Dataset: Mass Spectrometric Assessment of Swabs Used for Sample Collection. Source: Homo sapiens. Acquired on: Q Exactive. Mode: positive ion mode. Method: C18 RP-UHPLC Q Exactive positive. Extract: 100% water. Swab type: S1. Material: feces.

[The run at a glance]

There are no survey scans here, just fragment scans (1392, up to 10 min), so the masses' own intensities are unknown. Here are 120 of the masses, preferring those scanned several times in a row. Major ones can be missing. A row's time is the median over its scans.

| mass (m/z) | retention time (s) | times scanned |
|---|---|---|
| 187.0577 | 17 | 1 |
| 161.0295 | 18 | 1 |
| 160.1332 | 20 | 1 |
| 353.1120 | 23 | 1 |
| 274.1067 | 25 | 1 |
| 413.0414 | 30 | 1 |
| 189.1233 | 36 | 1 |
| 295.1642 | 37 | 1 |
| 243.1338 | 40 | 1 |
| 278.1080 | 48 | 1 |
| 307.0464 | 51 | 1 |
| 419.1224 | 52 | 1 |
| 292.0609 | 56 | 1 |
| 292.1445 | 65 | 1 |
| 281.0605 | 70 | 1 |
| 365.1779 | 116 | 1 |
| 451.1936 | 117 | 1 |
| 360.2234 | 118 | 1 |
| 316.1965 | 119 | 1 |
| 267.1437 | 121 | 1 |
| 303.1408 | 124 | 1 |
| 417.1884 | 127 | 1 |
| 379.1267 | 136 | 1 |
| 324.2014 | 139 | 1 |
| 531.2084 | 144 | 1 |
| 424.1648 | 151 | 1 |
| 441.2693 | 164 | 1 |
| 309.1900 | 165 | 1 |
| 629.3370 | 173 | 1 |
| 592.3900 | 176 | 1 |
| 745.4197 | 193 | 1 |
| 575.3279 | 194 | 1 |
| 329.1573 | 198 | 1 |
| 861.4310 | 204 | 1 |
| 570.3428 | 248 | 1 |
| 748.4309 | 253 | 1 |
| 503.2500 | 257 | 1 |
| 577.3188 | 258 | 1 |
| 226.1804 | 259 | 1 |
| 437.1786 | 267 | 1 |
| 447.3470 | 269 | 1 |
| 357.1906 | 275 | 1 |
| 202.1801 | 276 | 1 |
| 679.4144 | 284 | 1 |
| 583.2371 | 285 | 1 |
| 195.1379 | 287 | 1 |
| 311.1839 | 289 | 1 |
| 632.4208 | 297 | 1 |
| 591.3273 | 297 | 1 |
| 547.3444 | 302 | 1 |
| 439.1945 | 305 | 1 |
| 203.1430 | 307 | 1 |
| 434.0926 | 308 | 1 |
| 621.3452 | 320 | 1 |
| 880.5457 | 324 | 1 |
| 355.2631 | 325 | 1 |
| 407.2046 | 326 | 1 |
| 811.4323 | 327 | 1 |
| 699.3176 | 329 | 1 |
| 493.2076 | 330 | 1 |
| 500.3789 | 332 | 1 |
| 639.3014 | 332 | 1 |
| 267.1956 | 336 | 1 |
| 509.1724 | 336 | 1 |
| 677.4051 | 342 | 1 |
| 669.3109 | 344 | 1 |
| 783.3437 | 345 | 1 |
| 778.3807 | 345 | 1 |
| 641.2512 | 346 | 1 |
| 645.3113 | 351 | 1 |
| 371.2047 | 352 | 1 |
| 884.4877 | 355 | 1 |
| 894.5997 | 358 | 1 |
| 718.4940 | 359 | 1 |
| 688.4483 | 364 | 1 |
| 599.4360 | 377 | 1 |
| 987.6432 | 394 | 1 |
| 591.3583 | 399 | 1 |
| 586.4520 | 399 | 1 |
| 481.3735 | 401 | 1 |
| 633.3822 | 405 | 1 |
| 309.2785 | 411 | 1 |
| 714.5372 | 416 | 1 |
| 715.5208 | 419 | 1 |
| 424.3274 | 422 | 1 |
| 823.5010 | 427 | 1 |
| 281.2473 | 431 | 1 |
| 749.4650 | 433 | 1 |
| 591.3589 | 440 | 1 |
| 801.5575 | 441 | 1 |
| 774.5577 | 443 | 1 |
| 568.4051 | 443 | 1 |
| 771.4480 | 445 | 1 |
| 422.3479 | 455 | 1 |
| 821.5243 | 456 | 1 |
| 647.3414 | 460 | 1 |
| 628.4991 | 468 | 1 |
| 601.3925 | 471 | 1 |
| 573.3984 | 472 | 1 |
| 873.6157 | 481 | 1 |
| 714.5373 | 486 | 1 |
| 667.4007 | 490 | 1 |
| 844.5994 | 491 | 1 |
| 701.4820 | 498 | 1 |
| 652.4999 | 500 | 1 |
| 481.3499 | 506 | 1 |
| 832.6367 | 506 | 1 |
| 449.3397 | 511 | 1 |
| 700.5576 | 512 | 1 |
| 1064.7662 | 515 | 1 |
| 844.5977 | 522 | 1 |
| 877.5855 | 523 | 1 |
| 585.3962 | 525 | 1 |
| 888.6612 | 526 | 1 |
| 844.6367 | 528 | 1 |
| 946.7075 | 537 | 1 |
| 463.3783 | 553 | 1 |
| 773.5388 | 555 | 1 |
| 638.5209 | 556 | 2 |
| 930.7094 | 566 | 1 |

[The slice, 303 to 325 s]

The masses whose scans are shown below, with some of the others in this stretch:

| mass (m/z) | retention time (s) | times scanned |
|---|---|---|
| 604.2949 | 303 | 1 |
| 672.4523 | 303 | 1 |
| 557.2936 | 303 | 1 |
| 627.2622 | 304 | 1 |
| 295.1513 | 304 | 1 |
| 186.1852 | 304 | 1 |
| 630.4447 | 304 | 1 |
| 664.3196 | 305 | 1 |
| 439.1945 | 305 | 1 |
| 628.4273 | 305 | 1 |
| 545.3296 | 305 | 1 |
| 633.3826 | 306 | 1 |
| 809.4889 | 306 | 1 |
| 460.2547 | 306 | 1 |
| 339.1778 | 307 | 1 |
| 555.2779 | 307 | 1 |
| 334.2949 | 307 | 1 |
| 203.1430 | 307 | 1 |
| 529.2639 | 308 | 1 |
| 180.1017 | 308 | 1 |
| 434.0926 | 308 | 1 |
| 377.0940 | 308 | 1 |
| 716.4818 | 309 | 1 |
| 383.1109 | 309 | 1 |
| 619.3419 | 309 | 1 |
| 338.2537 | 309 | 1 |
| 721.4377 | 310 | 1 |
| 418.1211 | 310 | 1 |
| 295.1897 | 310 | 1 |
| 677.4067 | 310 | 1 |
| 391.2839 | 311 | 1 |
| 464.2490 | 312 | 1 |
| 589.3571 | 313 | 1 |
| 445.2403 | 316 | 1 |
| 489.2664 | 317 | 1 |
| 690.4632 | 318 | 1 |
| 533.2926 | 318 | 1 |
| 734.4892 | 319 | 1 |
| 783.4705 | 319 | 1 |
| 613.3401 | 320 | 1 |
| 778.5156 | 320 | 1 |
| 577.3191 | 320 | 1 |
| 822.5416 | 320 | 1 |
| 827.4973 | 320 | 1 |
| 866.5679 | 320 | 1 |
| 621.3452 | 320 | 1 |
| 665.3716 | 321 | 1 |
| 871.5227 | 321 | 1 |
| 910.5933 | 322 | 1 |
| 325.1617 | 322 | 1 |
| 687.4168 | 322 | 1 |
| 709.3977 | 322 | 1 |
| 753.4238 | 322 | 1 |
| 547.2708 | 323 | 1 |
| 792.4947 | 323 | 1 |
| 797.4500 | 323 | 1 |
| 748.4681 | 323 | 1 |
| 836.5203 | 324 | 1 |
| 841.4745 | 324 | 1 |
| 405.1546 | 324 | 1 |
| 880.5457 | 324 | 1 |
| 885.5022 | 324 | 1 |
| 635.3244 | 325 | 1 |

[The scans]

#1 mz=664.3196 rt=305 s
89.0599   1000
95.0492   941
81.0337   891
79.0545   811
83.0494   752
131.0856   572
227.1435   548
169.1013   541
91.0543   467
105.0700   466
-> Likely formula C30H46O15 ([M+NH4]+, ion C30H50NO15+). This scan alone may not settle the call. (p = 0.80).
Peak assignments: 79.0545 = C6H7+; 81.0337 = C5H5O+; 83.0494 = C5H7O+; 89.0599 = C4H9O2+; 91.0543 = C7H7+; 95.0492 = C6H7O+; 105.0700 = C8H9+; 131.0856 = C10H11+; 169.1013 = C13H13+; 227.1435 = C16H19O+

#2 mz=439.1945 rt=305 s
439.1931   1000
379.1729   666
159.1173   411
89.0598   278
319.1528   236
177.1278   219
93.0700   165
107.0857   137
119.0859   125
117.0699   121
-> Likely formula C20H32O9 ([M+Na]+, ion C20H32NaO9+). (p = 0.94). Class: Carboxylic acids and derivatives.
Peak assignments: 89.0598 = C4H9O2+; 93.0700 = C7H9+; 107.0857 = C8H11+; 117.0699 = C9H9+; 119.0859 = C9H11+; 159.1173 = C12H15+; 177.1278 = C12H17O+; 319.1528 = C16H24NaO5+; 379.1729 = C18H28NaO7+ (loss of C2H4O2); 439.1931 = C20H32NaO9+ (precursor)

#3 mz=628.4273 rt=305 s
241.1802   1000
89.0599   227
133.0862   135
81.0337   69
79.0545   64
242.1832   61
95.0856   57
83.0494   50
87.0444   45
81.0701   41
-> Likely formula C30H58O12 ([M+NH4]+, ion C30H62NO12+). (p = 0.82).
Peak assignments: 79.0545 = C6H7+; 81.0337 = C5H5O+; 81.0701 = C6H9+; 83.0494 = C5H7O+; 87.0444 = C4H7O2+; 89.0599 = C4H9O2+; 95.0856 = C7H11+; 241.1802 = C14H25O3+

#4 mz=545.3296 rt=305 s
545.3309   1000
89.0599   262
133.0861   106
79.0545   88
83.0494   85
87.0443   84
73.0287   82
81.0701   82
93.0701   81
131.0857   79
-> Best ion formula, uncertain: C26H50NaO10+. This ion alone may not settle the call. (p = 0.60).
Peak assignments: 73.0287 = C3H5O2+; 79.0545 = C6H7+; 81.0701 = C6H9+; 83.0494 = C5H7O+; 87.0443 = C4H7O2+; 89.0599 = C4H9O2+; 93.0701 = C7H9+; 131.0857 = C10H11+; 545.3309 = C26H50NaO10+ (precursor)

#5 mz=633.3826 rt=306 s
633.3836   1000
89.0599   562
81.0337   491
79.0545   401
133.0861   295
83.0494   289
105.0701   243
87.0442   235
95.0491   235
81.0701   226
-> Appears at about the same time as scan 3, and together they fit one molecule, C30H58O12, as [M+NH4]+ there and [M+Na]+ here. That would make the ion C30H58NaO12+.
Peak assignments: 79.0545 = C6H7+; 81.0337 = C5H5O+; 81.0701 = C6H9+; 83.0494 = C5H7O+; 87.0442 = C4H7O2+; 89.0599 = C4H9O2+; 95.0491 = C6H7O+; 105.0701 = C8H9+; 633.3836 = C30H58NaO12+ (precursor)

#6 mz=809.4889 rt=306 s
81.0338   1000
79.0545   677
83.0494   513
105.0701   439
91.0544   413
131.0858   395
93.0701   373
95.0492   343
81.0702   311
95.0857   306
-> Small ions: 131.0858 C10H11+, 105.0701 C8H9+, 95.0857 C7H11+, 95.0492 C6H7O+, 93.0701 C7H9+, 91.0544 C7H7+, 83.0494 C5H7O+, 81.0702 C6H9+, 81.0338 C5H5O+, 79.0545 C6H7+. Possible markers: 91.0544 (benzyl or tropylium).

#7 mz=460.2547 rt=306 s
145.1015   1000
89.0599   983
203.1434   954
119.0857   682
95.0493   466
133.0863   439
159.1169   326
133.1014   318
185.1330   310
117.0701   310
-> Likely formula C22H34O9 ([M+NH4]+, ion C22H38NO9+). (p = 0.90).
Peak assignments: 89.0599 = C4H9O2+; 95.0493 = C6H7O+; 117.0701 = C9H9+; 119.0857 = C9H11+; 145.1015 = C11H13+; 159.1169 = C12H15+; 185.1330 = C14H17+; 203.1434 = C14H19O+

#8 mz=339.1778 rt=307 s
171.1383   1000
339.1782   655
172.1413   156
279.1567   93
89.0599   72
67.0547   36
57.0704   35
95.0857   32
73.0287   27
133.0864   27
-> Best ion formula, uncertain: C16H28NaO6+. (p = 0.69).
Peak assignments: 89.0599 = C4H9O2+; 171.1383 = C10H19O2+; 279.1567 = C14H24NaO4+ (loss of C2H4O2); 339.1782 = C16H28NaO6+ (precursor)

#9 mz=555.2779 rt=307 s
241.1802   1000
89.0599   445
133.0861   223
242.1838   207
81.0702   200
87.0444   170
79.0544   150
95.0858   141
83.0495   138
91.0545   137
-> Small ions: 95.0858 C7H11+, 91.0545 C7H7+, 89.0599 C4H9O2+, 87.0444 C4H7O2+, 83.0495 C5H7O+, 81.0702 C6H9+, 79.0544 C6H7+. Possible markers: 89.0599 (polyethylene glycol unit). Ranked ion formulas (unconfirmed): C26H44NaO11+, score 0.23; C28H43O11+, score 0.14.

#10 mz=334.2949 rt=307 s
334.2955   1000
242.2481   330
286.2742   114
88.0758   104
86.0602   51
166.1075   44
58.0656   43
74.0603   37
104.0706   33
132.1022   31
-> Composition C18H40NO4+; not identified further. (p = 0.99). Class: Organonitrogen compounds.
Peak assignments: 58.0656 = C3H8N+; 74.0603 = C3H8NO+; 86.0602 = C4H8NO+; 88.0758 = C4H10NO+; 104.0706 = C4H10NO2+; 132.1022 = C6H14NO2+; 166.1075 = C6H16NO4+; 242.2481 = C15H32NO+ (loss of C3H8O3); 286.2742 = C17H36NO2+ (loss of CH4O2); 334.2955 = C18H40NO4+ (precursor)

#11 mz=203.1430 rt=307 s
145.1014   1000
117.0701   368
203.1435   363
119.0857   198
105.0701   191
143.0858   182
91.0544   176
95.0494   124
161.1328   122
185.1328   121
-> Composition C14H19O+; not identified further. (p = 1.00).
Peak assignments: 91.0544 = C7H7+; 95.0494 = C6H7O+; 105.0701 = C8H9+ (loss of C6H10O); 117.0701 = C9H9+ (loss of C5H10O); 119.0857 = C9H11+ (loss of C5H8O); 143.0858 = C11H11+ (loss of C3H8O); 145.1014 = C11H13+ (loss of C3H6O); 161.1328 = C12H17+ (loss of C2H2O); 185.1328 = C14H17+ (loss of H2O); 203.1435 = C14H19O+ (precursor)

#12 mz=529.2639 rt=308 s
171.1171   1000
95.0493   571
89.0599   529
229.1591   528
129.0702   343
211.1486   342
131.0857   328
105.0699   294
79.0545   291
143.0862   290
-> Likely formula C26H40O11 ([M+H]+, ion C26H41O11+). (p = 0.79).
Peak assignments: 79.0545 = C6H7+; 89.0599 = C4H9O2+; 95.0493 = C6H7O+; 105.0699 = C8H9+; 129.0702 = C10H9+; 131.0857 = C10H11+; 143.0862 = C11H11+; 171.1171 = C13H15+; 211.1486 = C16H19+; 229.1591 = C16H21O+

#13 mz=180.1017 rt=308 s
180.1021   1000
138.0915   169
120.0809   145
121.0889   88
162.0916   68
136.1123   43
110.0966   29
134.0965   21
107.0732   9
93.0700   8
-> Composition C10H14NO2+; not identified further. (p = 0.99).
Peak assignments: 93.0700 = C7H9+ (loss of C3H5NO2); 110.0966 = C7H12N+ (loss of C3H2O2); 120.0809 = C8H10N+ (loss of C2H4O2); 121.0889 = C8H11N+•; 134.0965 = C9H12N+ (loss of CH2O2); 136.1123 = C9H14N+ (loss of CO2); 138.0915 = C8H12NO+ (loss of C2H2O); 162.0916 = C10H12NO+ (loss of H2O); 180.1021 = C10H14NO2+ (precursor)

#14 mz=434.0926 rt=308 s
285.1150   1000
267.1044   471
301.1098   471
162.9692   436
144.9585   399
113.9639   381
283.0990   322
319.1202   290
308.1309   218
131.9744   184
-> Probably not a sample metabolite as such: iron adduct ion, FeC16H28NO7S+. (p = 0.51)

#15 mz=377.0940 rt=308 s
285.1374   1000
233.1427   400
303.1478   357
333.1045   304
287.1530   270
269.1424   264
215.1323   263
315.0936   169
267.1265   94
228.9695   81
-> Probably not a sample metabolite as such: calcium adduct ion, CaC14H25O7S+. (p = 0.50)

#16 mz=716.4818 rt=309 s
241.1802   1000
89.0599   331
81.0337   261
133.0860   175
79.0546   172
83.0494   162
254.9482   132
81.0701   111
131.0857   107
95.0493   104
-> Ranked ion formulas (unconfirmed): C38H67N3NaO8+, score 0.76. The first would be C38H67N3O8 as [M+Na]+. Under C38H67N3NaO8+: peaks explained: 241.1802 C14H25O3+, 131.0857 C10H11+, 95.0493 C6H7O+, 83.0494 C5H7O+, 81.0701 C6H9+, 81.0337 C5H5O+, 79.0546 C6H7+.

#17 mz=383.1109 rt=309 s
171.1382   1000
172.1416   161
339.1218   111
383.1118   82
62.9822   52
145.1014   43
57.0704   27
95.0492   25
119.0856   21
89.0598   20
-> Precursor loses CO2 to 339.1218. Small ions: 171.1382 C10H19O2+. Ranked ion formulas (unconfirmed): C14H24O10P+, score 0.16.

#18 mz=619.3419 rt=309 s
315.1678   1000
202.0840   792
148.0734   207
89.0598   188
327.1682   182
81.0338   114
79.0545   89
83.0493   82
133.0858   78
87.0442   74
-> Small ions: 89.0598 C4H9O2+, 87.0442 C4H7O2+, 83.0493 C5H7O+, 81.0338 C5H5O+, 79.0545 C6H7+. Possible markers: 89.0598 (polyethylene glycol unit).

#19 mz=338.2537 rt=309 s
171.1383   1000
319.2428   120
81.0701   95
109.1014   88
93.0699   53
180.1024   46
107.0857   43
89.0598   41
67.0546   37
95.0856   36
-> Best ion formula, uncertain: C16H36NO6+. (p = 0.60).
Structure candidates for C16H32O6 [M+NH4]+, most likely first: CCCCC(CC)C(=O)OCCOCCOCCOCCO: 18%; 2-[2-[2-(2-hydroxyethoxy)ethoxy]ethoxy]ethyl octanoate, CCCCCCCC(=O)OCCOCCOCCOCCO: 13%; other: 69%
Peak assignments: 81.0701 = C6H9+; 89.0598 = C4H9O2+; 93.0699 = C7H9+; 107.0857 = C8H11+; 109.1014 = C8H13+; 171.1383 = C10H19O2+; 180.1024 = C10H14NO2+

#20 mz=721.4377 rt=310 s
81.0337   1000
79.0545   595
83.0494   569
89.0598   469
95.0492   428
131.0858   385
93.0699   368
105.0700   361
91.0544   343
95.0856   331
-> Small ions: 131.0858 C10H11+, 105.0700 C8H9+, 95.0856 C7H11+, 95.0492 C6H7O+, 93.0699 C7H9+, 91.0544 C7H7+, 89.0598 C4H9O2+, 83.0494 C5H7O+, 81.0337 C5H5O+, 79.0545 C6H7+. Possible markers: 91.0544 (benzyl or tropylium), 89.0598 (polyethylene glycol unit). Ranked ion formulas (unconfirmed): C36H65O14+, score 0.30.

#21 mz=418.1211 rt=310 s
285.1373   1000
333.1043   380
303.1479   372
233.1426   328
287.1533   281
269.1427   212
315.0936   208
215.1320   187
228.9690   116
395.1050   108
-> Reads as metal adduct ion. (p = 0.57)

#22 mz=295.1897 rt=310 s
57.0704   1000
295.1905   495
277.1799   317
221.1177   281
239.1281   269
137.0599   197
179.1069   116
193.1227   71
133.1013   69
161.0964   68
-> Composition C17H27O4+; not identified further. (p = 1.00).
Peak assignments: 57.0704 = C4H9+; 137.0599 = C8H9O2+; 161.0964 = C11H13O+; 179.1069 = C11H15O2+; 193.1227 = C12H17O2+; 221.1177 = C13H17O3+ (loss of C4H10O); 239.1281 = C13H19O4+ (loss of C4H8); 277.1799 = C17H25O3+ (loss of H2O); 295.1905 = C17H27O4+ (precursor)

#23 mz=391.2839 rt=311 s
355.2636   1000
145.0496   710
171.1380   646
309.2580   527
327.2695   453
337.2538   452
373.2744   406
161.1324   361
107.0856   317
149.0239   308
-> Likely formula C24H38O4 ([M+H]+, ion C24H39O4+). (p = 0.82). Class: Steroids and steroid derivatives.
Peak assignments: 107.0856 = C8H11+; 145.0496 = C6H9O4+; 149.0239 = C8H5O3+; 161.1324 = C12H17+; 171.1380 = C10H19O2+; 309.2580 = C23H33+; 327.2695 = C23H35O+ (loss of CH2O2 + H2O); 337.2538 = C24H33O+ (loss of 3 H2O); 355.2636 = C24H35O2+ (loss of 2 H2O); 373.2744 = C24H37O3+ (loss of H2O)

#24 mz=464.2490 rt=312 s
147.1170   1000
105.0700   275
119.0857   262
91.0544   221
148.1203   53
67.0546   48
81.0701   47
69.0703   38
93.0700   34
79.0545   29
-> Likely formula C21H34O10 ([M+NH4]+, ion C21H38NO10+). (p = 0.95). Class: Carboxylic acids and derivatives.
Peak assignments: 67.0546 = C5H7+; 81.0701 = C6H9+; 91.0544 = C7H7+; 105.0700 = C8H9+; 119.0857 = C9H11+; 147.1170 = C11H15+

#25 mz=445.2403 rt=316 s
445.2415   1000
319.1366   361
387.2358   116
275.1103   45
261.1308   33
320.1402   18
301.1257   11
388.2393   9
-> Likely formula C20H38O9 ([M+Na]+, ion C20H38NaO9+). (p = 0.99). Class: Carboxylic acids and derivatives.
Structure candidates for C20H38O9 [M+Na]+, most likely first: CCCCCCCC(=O)OCCOCCOCCOCCOCCOCC(=O)O: 45%; CCCCC(CC)C(=O)OCCOCCOCCOCCOCCOCC(=O)O: 26%; other: 29%
Peak assignments: 261.1308 = C10H22NaO6+; 275.1103 = C10H20NaO7+; 319.1366 = C12H24NaO8+; 387.2358 = C18H36NaO7+ (loss of C2H2O2); 445.2415 = C20H38NaO9+ (precursor)

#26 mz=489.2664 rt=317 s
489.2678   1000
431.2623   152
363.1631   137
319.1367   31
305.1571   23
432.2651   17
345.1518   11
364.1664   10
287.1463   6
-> Likely formula C22H42O10 ([M+Na]+, ion C22H42NaO10+). (p = 0.99). Class: Carboxylic acids and derivatives.
Structure candidates for C22H42O10 [M+Na]+, most likely first: CCCCCCCC(=O)OCCOCCOCCOCCOCCOCCOCC(=O)O: 43%; CCCCC(CC)C(=O)OCCOCCOCCOCCOCCOCCOCC(=O)O: 28%; other: 29%
Peak assignments: 305.1571 = C12H26NaO7+; 319.1367 = C12H24NaO8+; 345.1518 = C14H26NaO8+; 363.1631 = C14H28NaO9+; 431.2623 = C20H40NaO8+ (loss of C2H2O2); 489.2678 = C22H42NaO10+ (precursor)

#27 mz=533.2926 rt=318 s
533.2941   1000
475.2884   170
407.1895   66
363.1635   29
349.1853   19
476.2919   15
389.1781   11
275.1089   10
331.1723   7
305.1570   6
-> Likely formula C24H46O11 ([M+Na]+, ion C24H46NaO11+). (p = 0.98).
Structure candidates for C24H46O11 [M+Na]+, most likely first: CCCCCCCC(=O)OCCOCCOCCOCCOCCOCCOCCOCC(=O)O: 42%; CCCCC(CC)C(=O)OCCOCCOCCOCCOCCOCCOCCOCC(=O)O: 28%; other: 30%
Peak assignments: 331.1723 = C14H28NaO7+; 349.1853 = C16H29O8+; 363.1635 = C14H28NaO9+; 389.1781 = C16H30NaO9+; 407.1895 = C16H32NaO10+; 475.2884 = C22H44NaO9+ (loss of C2H2O2); 533.2941 = C24H46NaO11+ (precursor)

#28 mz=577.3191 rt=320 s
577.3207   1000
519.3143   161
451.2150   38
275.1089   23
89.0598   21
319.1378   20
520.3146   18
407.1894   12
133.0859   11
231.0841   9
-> Likely formula C26H50O12 ([M+Na]+, ion C26H50NaO12+). (p = 0.99). Class: Carboxylic acids and derivatives.
Structure candidates for C26H50O12 [M+Na]+, most likely first: CCCCCCCC(=O)OCCOCCOCCOCCOCCOCCOCCOCCOCC(=O)O: 34%; CCCCC(CC)C(=O)OCCOCCOCCOCCOCCOCCOCCOCCOCC(=O)O: 28%; other: 38%
Peak assignments: 89.0598 = C4H9O2+; 231.0841 = C8H16NaO6+; 319.1378 = C12H24NaO8+; 407.1894 = C16H32NaO10+; 451.2150 = C18H36NaO11+; 519.3143 = C24H48NaO10+ (loss of C2H2O2); 577.3207 = C26H50NaO12+ (precursor)

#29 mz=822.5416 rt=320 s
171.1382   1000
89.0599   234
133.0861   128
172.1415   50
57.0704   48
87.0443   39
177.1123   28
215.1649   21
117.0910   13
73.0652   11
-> Likely CCCCCCCC(=O)OCCOCCOCCOCCOCCOCCOCCOCCOCCOCCOCCOCCOCCOCCOCCO (C38H76O17, [M+NH4]+). (p = 0.73). Class: Fatty Acyls.
Structure candidates for C38H76O17 [M+NH4]+, most likely first: CCCCCCCC(=O)OCCOCCOCCOCCOCCOCCOCCOCCOCCOCCOCCOCCOCCOCCOCCO: 73%; CCCCC(CC)C(=O)OCCOCCOCCOCCOCCOCCOCCOCCOCCOCCOCCOCCOCCOCCOCCO: 4%; other: 23%
Peak assignments: 57.0704 = C4H9+ from *CCCC; 89.0599 = C4H9O2+ from *CCOCCO; 171.1382 = C10H19O2+ from *CCOC(=O)CCCCCCC

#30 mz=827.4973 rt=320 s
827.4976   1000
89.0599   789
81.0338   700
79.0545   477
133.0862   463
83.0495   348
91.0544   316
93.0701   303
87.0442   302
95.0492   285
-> Comes out with scan 29, and together they fit one molecule, C38H76O17, as [M+NH4]+ there and [M+Na]+ here. [M+Na]+ of C38H76O17; best candidate, uncertain: CCCCCCCC(=O)OCCOCCOCCOCCOCCOCCOCCOCCOCCOCCOCCOCCOCCOCCOCCO. (p = 0.69). Class: Fatty Acyls. This ion alone may not settle the call.
Peak assignments: 79.0545 = C6H7+; 81.0338 = C5H5O+; 83.0495 = C5H7O+; 87.0442 = C4H7O2+; 89.0599 = C4H9O2+; 91.0544 = C7H7+; 93.0701 = C7H9+; 95.0492 = C6H7O+; 827.4976 = C38H76NaO17+ (precursor)

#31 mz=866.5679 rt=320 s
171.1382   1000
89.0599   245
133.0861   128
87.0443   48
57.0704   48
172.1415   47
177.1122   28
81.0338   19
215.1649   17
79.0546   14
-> Likely CCCCCCCC(=O)OCCOCCOCCOCCOCCOCCOCCOCCOCCOCCOCCOCCOCCOCCOCCOCCO (C40H80O18, [M+NH4]+). (p = 0.73).
Structure candidates for C40H80O18 [M+NH4]+, most likely first: CCCCCCCC(=O)OCCOCCOCCOCCOCCOCCOCCOCCOCCOCCOCCOCCOCCOCCOCCOCCO: 73%; other: 27%
Peak assignments: 57.0704 = C4H9+ from *CCCC; 87.0443 = C4H7O2+; 89.0599 = C4H9O2+ from *CCOCCO; 171.1382 = C10H19O2+ from *CCOC(=O)CCCCCCC

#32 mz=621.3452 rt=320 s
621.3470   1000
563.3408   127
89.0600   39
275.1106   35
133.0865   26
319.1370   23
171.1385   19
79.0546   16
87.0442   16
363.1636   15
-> Likely formula C28H54O13 ([M+Na]+, ion C28H54NaO13+). (p = 0.96).
Structure candidates for C28H54O13 [M+Na]+, most likely first: CCCCCCCC(=O)OCCOCCOCCOCCOCCOCCOCCOCCOCCOCC(=O)O: 28%; CCCCC(CC)C(=O)OCCOCCOCCOCCOCCOCCOCCOCCOCCOCC(=O)O: 18%; other: 54%
Peak assignments: 79.0546 = C6H7+; 87.0442 = C4H7O2+; 89.0600 = C4H9O2+; 171.1385 = C10H19O2+; 275.1106 = C10H20NaO7+; 319.1370 = C12H24NaO8+; 363.1636 = C14H28NaO9+; 563.3408 = C26H52NaO11+ (loss of C2H2O2); 621.3470 = C28H54NaO13+ (precursor)

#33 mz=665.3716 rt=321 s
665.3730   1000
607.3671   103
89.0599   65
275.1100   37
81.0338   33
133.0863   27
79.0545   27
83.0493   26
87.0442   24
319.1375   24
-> Likely formula C30H58O14 ([M+Na]+, ion C30H58NaO14+). This ion alone may not settle the call. (p = 0.81).
Peak assignments: 79.0545 = C6H7+; 81.0338 = C5H5O+; 83.0493 = C5H7O+; 87.0442 = C4H7O2+; 89.0599 = C4H9O2+; 275.1100 = C10H20NaO7+; 319.1375 = C12H24NaO8+; 607.3671 = C28H56NaO12+ (loss of C2H2O2); 665.3730 = C30H58NaO14+ (precursor)

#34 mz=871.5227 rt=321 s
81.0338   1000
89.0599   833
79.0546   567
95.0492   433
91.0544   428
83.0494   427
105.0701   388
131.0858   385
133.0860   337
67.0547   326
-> Elutes with scan 31, and the two masses fit one molecule, C40H80O18, as [M+NH4]+ there and [M+Na]+ here. [M+Na]+ of C40H80O18; best candidate, uncertain: CCCCCCCC(=O)OCCOCCOCCOCCOCCOCCOCCOCCOCCOCCOCCOCCOCCOCCOCCOCCO. (p = 0.68). Class: Fatty Acyls. This ion alone may not settle the call.
Peak assignments: 67.0547 = C5H7+; 79.0546 = C6H7+; 81.0338 = C5H5O+; 83.0494 = C5H7O+; 89.0599 = C4H9O2+; 91.0544 = C7H7+; 95.0492 = C6H7O+; 105.0701 = C8H9+; 131.0858 = C10H11+

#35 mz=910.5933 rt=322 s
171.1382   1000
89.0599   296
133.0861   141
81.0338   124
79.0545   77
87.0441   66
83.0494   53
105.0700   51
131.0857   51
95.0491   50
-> Best ion formula, uncertain: C42H88NO19+. (p = 0.65).
Structure candidates for C42H84O19 [M+NH4]+, most likely first: CCCCCCCC(=O)OCCOCCOCCOCCOCCOCCOCCOCCOCCOCCOCCOCCOCCOCCOCCOCCOCCO: 24%; CCCCC(CC)C(=O)OCCOCCOCCOCCOCCOCCOCCOCCOCCOCCOCCOCCOCCOCCOCCOCCOCCO (in silico): 4%; other: 72%
Peak assignments: 79.0545 = C6H7+; 81.0338 = C5H5O+; 83.0494 = C5H7O+; 87.0441 = C4H7O2+; 89.0599 = C4H9O2+; 95.0491 = C6H7O+; 105.0700 = C8H9+; 131.0857 = C10H11+; 171.1382 = C10H19O2+

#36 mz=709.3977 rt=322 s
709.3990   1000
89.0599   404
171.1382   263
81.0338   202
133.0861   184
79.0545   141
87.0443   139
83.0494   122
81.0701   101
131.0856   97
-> Likely formula C32H62O15 ([M+Na]+, ion C32H62NaO15+). (p = 0.77).
Structure candidates for C32H62O15 [M+Na]+, most likely first: CCCCCCCC(=O)OCCOCCOCCOCCOCCOCCOCCOCCOCCOCCOCCOCC(=O)O: 18%; CCCCC(CC)C(=O)OCCOCCOCCOCCOCCOCCOCCOCCOCCOCCOCCOCC(=O)O: 15%; other: 67%
Peak assignments: 79.0545 = C6H7+; 81.0338 = C5H5O+; 81.0701 = C6H9+; 83.0494 = C5H7O+; 87.0443 = C4H7O2+; 89.0599 = C4H9O2+; 131.0856 = C10H11+; 171.1382 = C10H19O2+; 709.3990 = C32H62NaO15+ (precursor)

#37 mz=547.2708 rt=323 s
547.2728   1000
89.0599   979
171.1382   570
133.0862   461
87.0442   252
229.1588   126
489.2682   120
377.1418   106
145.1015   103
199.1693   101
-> Small ions: 171.1382 C10H19O2+, 145.1015 C11H13+, 89.0599 C4H9O2+, 87.0442 C4H7O2+. Possible markers: 89.0599 (polyethylene glycol unit). Ranked ion formulas (unconfirmed): C24H44NaO12+, score 0.08.

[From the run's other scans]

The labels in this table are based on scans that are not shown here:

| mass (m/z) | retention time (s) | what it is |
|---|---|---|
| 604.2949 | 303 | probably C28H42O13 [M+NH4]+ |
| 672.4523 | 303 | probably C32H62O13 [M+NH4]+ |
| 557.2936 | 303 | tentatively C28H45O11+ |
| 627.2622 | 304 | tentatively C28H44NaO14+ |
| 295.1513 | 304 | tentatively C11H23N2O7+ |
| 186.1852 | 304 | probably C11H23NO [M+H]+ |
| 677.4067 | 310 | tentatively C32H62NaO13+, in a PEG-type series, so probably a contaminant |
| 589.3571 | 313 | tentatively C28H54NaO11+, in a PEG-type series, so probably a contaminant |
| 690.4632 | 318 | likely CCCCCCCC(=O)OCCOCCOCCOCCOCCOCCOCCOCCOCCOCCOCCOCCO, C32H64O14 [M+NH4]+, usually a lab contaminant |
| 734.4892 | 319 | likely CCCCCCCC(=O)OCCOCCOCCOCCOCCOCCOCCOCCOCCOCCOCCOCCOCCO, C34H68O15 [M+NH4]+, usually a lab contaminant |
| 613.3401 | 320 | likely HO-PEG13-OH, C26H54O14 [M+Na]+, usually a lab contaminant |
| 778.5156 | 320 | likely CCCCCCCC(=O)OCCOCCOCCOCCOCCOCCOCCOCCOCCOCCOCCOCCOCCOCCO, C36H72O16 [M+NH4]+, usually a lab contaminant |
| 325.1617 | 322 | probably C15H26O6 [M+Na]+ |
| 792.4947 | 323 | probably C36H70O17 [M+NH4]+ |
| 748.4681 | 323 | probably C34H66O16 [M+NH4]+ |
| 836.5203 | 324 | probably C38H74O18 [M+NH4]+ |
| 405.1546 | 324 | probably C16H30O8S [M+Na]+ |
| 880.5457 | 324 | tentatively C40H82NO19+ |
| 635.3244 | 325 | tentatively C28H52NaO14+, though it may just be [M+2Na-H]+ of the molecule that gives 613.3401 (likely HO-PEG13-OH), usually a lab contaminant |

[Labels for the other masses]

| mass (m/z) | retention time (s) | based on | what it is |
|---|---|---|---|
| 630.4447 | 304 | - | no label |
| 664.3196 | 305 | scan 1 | probably C30H46O15 [M+NH4]+ |
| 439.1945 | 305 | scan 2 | probably C20H32O9 [M+Na]+ |
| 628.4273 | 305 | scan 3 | probably C30H58O12 [M+NH4]+ |
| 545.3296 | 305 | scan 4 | tentatively C26H50NaO10+, in a PEG-type series, so probably a contaminant |
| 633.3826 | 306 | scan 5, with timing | probably [M+Na]+ of the molecule that gives 628.4273 (C30H58O12) |
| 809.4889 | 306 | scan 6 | no label |
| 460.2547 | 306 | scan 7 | probably C22H34O9 [M+NH4]+ |
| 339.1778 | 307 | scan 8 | tentatively C16H28NaO6+ |
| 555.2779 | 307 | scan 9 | no label |
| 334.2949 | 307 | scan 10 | C18H40NO4+ |
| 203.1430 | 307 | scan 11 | C14H19O+ |
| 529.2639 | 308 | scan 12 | probably C26H40O11 [M+H]+ |
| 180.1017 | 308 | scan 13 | C10H14NO2+ |
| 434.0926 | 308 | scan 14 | probably an iron adduct ion |
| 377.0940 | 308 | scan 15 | probably a calcium adduct ion |
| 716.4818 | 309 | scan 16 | no label |
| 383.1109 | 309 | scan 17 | no label |
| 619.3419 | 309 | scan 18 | no label |
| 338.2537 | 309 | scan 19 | tentatively C16H36NO6+ |
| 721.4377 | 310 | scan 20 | no label |
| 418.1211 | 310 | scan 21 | probably a metal adduct ion |
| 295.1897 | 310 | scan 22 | C17H27O4+ |
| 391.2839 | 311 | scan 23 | probably C24H38O4 [M+H]+ |
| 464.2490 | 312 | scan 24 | probably C21H34O10 [M+NH4]+ |
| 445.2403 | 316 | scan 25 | probably C20H38O9 [M+Na]+, in a PEG-type series, so probably a contaminant |
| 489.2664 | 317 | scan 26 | probably C22H42O10 [M+Na]+, in a PEG-type series, so probably a contaminant |
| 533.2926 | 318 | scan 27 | probably C24H46O11 [M+Na]+, in a PEG-type series, so probably a contaminant |
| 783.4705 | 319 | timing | probably [M+Na]+ of the molecule that gives 778.5156 (C36H72O16), usually a lab contaminant |
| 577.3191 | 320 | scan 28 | probably C26H50O12 [M+Na]+, in a PEG-type series, so probably a contaminant |
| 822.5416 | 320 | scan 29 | likely CCCCCCCC(=O)OCCOCCOCCOCCOCCOCCOCCOCCOCCOCCOCCOCCOCCOCCOCCO, C38H76O17 [M+NH4]+, usually a lab contaminant |
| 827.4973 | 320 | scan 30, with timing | probably [M+Na]+ of the molecule that gives 822.5416 (C38H76O17), usually a lab contaminant |
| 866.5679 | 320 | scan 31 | likely CCCCCCCC(=O)OCCOCCOCCOCCOCCOCCOCCOCCOCCOCCOCCOCCOCCOCCOCCOCCO, C40H80O18 [M+NH4]+, usually a lab contaminant |
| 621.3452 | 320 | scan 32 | probably C28H54O13 [M+Na]+, in a PEG-type series, so probably a contaminant |
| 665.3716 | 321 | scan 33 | probably C30H58O14 [M+Na]+, in a PEG-type series, so probably a contaminant |
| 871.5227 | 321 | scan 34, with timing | probably [M+Na]+ of the molecule that gives 866.5679 (C40H80O18), usually a lab contaminant |
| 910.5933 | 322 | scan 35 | tentatively C42H88NO19+, in a PEG-type series, so probably a contaminant |
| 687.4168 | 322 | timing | probably [M+H]+ of the molecule that gives 709.3977 (C32H62O15), in a PEG-type series, so probably a contaminant |
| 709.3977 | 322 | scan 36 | probably C32H62O15 [M+Na]+, in a PEG-type series, so probably a contaminant |
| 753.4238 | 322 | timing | probably [M+Na]+ of the molecule that gives 748.4681 (C34H66O16) |
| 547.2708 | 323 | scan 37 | no label |
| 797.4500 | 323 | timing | probably [M+Na]+ of the molecule that gives 792.4947 (C36H70O17) |
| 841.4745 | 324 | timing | probably [M+Na]+ of the molecule that gives 836.5203 (C38H74O18) |
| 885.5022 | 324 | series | probably an ethoxylated polymer, one of a series 44.026 Da apart in neutral mass |

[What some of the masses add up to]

- At 305 s, 2 masses probably come from one molecule, C30H58O12: 628.4273 [M+NH4]+ and 633.3826 [M+Na]+.
- At 320 s, 2 masses probably come from one molecule, likely CCCCCCCC(=O)OCCOCCOCCOCCOCCOCCOCCOCCOCCOCCOCCOCCOCCOCCO (C36H72O16), usually a lab contaminant: 778.5156 [M+NH4]+ and 783.4705 [M+Na]+.
- At 320 s, 2 masses probably come from one molecule, likely CCCCCCCC(=O)OCCOCCOCCOCCOCCOCCOCCOCCOCCOCCOCCOCCOCCOCCOCCO (C38H76O17), usually a lab contaminant: 822.5416 [M+NH4]+ and 827.4973 [M+Na]+.
- At 320 s, 2 masses probably come from one molecule, likely CCCCCCCC(=O)OCCOCCOCCOCCOCCOCCOCCOCCOCCOCCOCCOCCOCCOCCOCCOCCO (C40H80O18), usually a lab contaminant: 866.5679 [M+NH4]+ and 871.5227 [M+Na]+.
- At 322 s, 2 masses probably come from one molecule, C32H62O15, in a PEG-type series, so probably a contaminant: 709.3977 [M+Na]+ and 687.4168 [M+H]+.
- At 323 s, 2 masses probably come from one molecule, C36H70O17: 792.4947 [M+NH4]+ and 797.4500 [M+Na]+.
- At 323 s, 2 masses probably come from one molecule, C34H66O16: 748.4681 [M+NH4]+ and 753.4238 [M+Na]+.
- At 324 s, 2 masses probably come from one molecule, C38H74O18: 836.5203 [M+NH4]+ and 841.4745 [M+Na]+.